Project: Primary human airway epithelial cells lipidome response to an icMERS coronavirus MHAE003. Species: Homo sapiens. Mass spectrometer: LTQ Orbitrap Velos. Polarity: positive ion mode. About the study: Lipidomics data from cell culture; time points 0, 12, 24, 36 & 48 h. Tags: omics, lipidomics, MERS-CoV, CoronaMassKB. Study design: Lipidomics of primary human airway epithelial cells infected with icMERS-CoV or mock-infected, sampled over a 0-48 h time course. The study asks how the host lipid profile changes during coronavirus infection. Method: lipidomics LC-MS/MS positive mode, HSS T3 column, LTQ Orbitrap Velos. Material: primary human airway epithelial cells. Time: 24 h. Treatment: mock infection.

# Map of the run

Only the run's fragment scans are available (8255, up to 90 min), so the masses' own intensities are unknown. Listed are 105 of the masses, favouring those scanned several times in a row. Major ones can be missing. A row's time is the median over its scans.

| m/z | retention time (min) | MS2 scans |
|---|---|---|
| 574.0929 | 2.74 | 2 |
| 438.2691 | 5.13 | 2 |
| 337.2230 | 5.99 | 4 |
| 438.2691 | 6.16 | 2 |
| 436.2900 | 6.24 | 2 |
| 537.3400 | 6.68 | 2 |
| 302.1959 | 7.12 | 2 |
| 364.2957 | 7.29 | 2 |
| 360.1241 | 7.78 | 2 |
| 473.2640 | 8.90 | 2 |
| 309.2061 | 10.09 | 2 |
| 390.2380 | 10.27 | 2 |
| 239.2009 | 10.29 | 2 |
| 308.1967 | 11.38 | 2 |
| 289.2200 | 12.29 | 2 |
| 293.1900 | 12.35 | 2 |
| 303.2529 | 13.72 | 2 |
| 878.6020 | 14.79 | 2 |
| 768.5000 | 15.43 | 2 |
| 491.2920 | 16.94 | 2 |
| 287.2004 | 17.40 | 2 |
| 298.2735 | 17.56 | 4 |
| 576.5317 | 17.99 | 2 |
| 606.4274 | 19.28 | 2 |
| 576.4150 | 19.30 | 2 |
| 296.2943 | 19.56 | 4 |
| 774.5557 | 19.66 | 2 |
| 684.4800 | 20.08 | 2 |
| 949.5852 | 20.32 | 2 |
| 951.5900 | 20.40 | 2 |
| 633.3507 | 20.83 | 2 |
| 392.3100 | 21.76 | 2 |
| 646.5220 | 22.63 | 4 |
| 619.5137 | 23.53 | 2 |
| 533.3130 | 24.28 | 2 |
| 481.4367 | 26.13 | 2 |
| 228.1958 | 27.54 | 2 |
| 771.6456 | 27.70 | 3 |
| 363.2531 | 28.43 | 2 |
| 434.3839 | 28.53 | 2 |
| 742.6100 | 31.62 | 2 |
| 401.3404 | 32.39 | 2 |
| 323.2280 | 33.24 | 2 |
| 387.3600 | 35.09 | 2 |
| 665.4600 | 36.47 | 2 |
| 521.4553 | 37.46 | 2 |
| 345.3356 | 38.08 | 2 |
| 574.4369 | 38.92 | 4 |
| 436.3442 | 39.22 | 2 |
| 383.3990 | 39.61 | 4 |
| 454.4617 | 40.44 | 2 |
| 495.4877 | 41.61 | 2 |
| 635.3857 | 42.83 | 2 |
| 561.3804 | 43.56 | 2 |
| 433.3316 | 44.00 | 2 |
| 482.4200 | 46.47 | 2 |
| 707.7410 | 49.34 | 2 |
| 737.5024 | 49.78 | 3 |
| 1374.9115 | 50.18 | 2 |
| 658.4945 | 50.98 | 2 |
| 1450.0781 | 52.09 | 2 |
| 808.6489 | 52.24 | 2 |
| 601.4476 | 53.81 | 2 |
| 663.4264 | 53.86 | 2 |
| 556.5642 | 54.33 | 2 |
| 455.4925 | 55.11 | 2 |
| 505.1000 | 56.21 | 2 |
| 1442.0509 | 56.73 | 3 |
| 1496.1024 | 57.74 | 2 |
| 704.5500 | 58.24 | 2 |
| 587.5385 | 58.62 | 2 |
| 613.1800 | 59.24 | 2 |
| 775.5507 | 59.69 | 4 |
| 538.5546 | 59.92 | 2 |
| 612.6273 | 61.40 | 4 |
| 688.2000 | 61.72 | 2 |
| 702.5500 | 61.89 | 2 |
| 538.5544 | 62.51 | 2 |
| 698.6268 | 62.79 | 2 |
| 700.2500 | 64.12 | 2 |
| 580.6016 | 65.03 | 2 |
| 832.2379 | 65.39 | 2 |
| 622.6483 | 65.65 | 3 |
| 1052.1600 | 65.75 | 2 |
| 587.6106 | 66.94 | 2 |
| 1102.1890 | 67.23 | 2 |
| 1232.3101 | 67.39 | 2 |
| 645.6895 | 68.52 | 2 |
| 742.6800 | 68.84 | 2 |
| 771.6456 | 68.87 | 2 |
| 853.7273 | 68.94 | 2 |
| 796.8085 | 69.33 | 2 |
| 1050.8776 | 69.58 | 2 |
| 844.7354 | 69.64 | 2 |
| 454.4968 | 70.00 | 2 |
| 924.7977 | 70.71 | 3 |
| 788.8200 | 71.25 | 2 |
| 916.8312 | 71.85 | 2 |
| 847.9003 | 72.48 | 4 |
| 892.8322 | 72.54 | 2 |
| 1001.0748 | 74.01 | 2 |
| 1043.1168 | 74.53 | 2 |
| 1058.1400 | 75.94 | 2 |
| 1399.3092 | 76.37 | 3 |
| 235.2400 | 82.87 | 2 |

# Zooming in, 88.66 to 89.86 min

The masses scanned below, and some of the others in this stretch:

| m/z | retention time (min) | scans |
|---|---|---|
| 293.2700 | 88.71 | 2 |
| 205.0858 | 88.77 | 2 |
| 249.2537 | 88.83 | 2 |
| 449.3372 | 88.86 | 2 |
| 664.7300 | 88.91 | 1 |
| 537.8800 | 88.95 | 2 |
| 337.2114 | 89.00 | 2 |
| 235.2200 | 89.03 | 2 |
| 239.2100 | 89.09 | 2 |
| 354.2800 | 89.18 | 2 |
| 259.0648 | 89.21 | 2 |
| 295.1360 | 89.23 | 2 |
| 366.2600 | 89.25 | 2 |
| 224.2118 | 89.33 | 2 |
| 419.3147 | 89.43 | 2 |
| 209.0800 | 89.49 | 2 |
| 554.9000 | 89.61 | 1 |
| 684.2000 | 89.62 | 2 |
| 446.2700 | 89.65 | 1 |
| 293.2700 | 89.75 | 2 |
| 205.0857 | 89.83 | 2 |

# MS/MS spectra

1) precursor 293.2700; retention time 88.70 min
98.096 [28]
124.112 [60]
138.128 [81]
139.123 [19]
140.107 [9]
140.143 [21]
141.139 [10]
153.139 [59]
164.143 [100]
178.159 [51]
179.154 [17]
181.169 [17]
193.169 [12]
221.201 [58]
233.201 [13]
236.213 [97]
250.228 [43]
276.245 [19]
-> Precursor loses NH3 to 276.245. Formula candidates: C17H33N4+, score 0.88. Top candidate: [M+H]+ of C17H32N4. Assuming C17H33N4+: peaks explained: 276.245 C17H30N3+, 250.228 C15H28N3+, 236.213 C14H26N3+, 233.201 C15H25N2+, 221.201 C14H25N2+, 193.169 C12H21N2+, 181.169 C11H21N2+, 179.154 C11H19N2+, 178.159 C12H20N+, 164.143 C11H18N+, 153.139 C9H17N2+, 141.139 C8H17N2+, 140.143 C9H18N+, 139.123 C8H15N2+, 138.128 C9H16N+, 124.112 C8H14N+, 98.096 C6H12N+. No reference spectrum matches.

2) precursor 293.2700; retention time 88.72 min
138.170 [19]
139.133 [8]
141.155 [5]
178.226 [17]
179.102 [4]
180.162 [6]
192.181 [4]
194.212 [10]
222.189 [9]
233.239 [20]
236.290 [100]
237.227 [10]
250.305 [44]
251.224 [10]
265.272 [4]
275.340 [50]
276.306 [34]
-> Composition C17H33N4+; not identified further. A better scan would help confirm this. Much of the strong signal is not assigned to this ion.

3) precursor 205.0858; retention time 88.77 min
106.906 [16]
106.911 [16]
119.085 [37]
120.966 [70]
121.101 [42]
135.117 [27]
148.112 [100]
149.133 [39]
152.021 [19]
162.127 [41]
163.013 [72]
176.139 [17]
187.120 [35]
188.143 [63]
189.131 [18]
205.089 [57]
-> Precursor loses C3H2O3 to 119.085. By mass alone: 119.085 C9H11+. Formula: undetermined. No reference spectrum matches.

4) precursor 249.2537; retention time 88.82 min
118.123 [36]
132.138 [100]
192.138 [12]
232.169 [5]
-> By mass alone: 132.138 C7H18NO+, 118.123 C6H16NO+. Formula: undetermined. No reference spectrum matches.

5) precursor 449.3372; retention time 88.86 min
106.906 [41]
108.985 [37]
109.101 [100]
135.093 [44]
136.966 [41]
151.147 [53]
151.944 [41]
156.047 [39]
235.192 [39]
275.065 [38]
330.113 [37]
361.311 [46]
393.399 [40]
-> Best ion formula, uncertain: C26H45N2O4+.

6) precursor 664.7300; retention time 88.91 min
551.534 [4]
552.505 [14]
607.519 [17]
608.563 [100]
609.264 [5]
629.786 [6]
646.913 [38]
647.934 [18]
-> Reads as inorganic or metal-containing ion.

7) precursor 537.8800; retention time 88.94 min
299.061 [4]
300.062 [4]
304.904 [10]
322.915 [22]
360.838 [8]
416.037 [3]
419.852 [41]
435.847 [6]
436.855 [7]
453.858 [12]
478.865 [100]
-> Reads as inorganic or metal-containing ion.

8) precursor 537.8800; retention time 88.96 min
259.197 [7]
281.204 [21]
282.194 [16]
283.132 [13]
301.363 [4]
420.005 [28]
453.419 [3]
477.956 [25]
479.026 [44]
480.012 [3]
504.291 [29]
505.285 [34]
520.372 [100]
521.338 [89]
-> Reads as inorganic or metal-containing ion. A better scan would help confirm this.

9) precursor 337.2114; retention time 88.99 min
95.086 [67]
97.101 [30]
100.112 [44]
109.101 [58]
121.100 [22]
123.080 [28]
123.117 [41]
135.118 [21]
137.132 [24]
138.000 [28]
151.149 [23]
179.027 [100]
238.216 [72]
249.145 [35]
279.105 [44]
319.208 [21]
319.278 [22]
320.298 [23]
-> By mass alone: 151.149 C11H19+, 137.132 C10H17+, 135.118 C10H15+, 123.117 C9H15+, 121.100 C9H13+, 109.101 C8H13+, 100.112 C6H14N+, 97.101 C7H13+, 95.086 C7H11+. Formula: undetermined. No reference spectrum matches.

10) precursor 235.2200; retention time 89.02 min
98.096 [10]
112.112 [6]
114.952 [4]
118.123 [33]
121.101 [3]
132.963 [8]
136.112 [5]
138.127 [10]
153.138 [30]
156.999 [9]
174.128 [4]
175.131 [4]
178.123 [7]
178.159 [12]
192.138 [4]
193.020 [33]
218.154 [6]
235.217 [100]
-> Formula: undetermined. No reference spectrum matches.

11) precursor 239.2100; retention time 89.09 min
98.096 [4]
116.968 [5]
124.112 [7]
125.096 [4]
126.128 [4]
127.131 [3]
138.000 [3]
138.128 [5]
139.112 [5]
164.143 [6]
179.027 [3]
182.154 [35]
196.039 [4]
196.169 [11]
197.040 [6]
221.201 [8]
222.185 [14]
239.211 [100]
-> C14H27N2O+; most likely C14H26N2O as [M+H]+. No structure assigned.
Annotated peaks:
  98.096: C6H12N+
  124.112: C8H14N+
  125.096: C8H13O+
  126.128: C8H16N+
  138.128: C9H16N+
  139.112: C9H15O+
  164.143: C11H18N+
  182.154: C11H20NO+
  196.169: C12H22NO+
  221.201: C14H25N2+
  222.185: C14H24NO+
  239.211: C14H27N2O+ precursor

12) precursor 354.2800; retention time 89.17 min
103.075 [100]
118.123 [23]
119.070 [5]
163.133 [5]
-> By mass alone: 119.070 C5H11O3+, 118.123 C6H16NO+. Formula: undetermined. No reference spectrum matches.

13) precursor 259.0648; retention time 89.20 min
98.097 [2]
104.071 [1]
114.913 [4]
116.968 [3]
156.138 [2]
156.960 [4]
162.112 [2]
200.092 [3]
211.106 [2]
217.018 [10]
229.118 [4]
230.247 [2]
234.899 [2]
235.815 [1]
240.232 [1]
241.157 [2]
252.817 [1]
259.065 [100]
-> Precursor loses C3H6 to 217.018. Formula: undetermined. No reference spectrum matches.

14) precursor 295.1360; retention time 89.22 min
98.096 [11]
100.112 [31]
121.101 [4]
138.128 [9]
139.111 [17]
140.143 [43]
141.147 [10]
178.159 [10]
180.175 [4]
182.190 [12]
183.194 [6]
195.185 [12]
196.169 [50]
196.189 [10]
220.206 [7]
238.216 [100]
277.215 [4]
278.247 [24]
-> By mass alone: 100.112 C6H14N+, 98.096 C6H12N+. Formula: undetermined. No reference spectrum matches.

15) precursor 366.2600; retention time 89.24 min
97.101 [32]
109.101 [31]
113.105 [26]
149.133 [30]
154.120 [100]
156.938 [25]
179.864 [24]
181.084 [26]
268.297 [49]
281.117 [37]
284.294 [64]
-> By mass alone: 149.133 C11H17+, 109.101 C8H13+, 97.101 C7H13+. Formula: undetermined. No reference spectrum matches.

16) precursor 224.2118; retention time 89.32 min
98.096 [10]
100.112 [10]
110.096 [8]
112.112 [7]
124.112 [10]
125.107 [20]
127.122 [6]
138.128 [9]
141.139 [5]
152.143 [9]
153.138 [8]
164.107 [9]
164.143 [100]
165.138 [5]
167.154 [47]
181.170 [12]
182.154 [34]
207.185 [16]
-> C13H26N3+; most likely C13H25N3 as [M+H]+. No structure assigned.
Ranked candidates for C13H25N3 [M+H]+:
  11% CC(C)C1N2CC3(C)CN1CC(C)(C2)C3N
  89% something else
Annotated peaks:
  98.096: C6H12N+
  100.112: C6H14N+
  110.096: C7H12N+
  112.112: C7H14N+
  124.112: C8H14N+
  125.107: C7H13N2+
  127.122: C7H15N2+
  138.128: C9H16N+
  141.139: C8H17N2+
  152.143: C10H18N+
  153.138: C9H17N2+
  164.143: C11H18N+
  165.138: C10H17N2+
  167.154: C10H19N2+
  181.170: C11H21N2+
  207.185: C13H23N2+

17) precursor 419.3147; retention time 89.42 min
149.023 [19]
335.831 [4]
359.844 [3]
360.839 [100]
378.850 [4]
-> C26H43O4+; most likely C26H42O4 as [M+H]+. No structure assigned. Much of the strong signal is not assigned to this ion.

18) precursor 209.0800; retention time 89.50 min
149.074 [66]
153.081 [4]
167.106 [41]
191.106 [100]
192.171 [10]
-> Best ion formula, uncertain: C11H13O4+. A better scan would help confirm this. Much of the strong signal is not assigned to this ion.

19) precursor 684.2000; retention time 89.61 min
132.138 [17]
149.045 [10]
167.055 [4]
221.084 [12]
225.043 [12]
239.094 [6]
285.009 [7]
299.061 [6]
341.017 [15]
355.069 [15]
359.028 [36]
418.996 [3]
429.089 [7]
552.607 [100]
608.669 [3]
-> Reads as siloxane background ion.

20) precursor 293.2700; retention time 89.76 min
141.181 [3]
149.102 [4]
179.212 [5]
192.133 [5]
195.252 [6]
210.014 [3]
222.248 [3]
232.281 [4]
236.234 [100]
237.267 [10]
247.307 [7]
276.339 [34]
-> Composition C17H33N4+; not identified further. A better scan would help confirm this. Much of the strong signal is not assigned to this ion.

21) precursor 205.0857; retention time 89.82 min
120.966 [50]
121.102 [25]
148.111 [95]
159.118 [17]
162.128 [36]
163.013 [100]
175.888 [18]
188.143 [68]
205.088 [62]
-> By mass alone: 121.102 C9H13+. Formula: undetermined. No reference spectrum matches.

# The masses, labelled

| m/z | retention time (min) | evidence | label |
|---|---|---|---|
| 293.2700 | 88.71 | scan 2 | probably C17H33N4+ (the spectrum may be mixed) |
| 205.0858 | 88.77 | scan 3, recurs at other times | not assigned (perhaps background, or a peak's tail) |
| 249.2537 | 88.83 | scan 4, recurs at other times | not assigned (perhaps background, or a peak's tail) |
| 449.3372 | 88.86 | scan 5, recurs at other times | tentatively C26H45N2O4+ (perhaps background, or a peak's tail) |
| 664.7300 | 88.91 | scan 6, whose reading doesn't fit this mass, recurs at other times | not assigned (perhaps background, or a peak's tail) |
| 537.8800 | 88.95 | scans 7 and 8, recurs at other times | probably an inorganic or metal-containing ion (perhaps background, or a peak's tail) |
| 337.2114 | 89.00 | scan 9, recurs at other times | not assigned (perhaps background, or a peak's tail) |
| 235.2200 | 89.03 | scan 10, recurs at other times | not assigned (perhaps background, or a peak's tail) |
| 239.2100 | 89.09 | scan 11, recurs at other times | probably C14H26N2O [M+H]+ (perhaps background, or a peak's tail) |
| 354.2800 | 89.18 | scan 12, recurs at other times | not assigned (perhaps background, or a peak's tail) |
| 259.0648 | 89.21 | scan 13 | not assigned |
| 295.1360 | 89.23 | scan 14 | not assigned |
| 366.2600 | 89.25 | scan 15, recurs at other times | not assigned (perhaps background, or a peak's tail) |
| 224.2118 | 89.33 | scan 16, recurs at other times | probably C13H25N3 [M+H]+ (perhaps background, or a peak's tail) |
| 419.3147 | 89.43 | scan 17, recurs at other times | probably C26H42O4 [M+H]+ (the spectrum may be mixed) (perhaps background, or a peak's tail) |
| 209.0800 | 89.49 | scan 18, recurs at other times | tentatively C11H13O4+ (the spectrum may be mixed) (perhaps background, or a peak's tail) |
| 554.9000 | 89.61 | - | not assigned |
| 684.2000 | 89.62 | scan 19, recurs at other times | probably a siloxane background ion (perhaps background, or a peak's tail) |
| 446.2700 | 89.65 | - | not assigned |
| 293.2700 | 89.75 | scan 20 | probably C17H33N4+ (the spectrum may be mixed) |
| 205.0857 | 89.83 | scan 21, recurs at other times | not assigned (perhaps background, or a peak's tail) |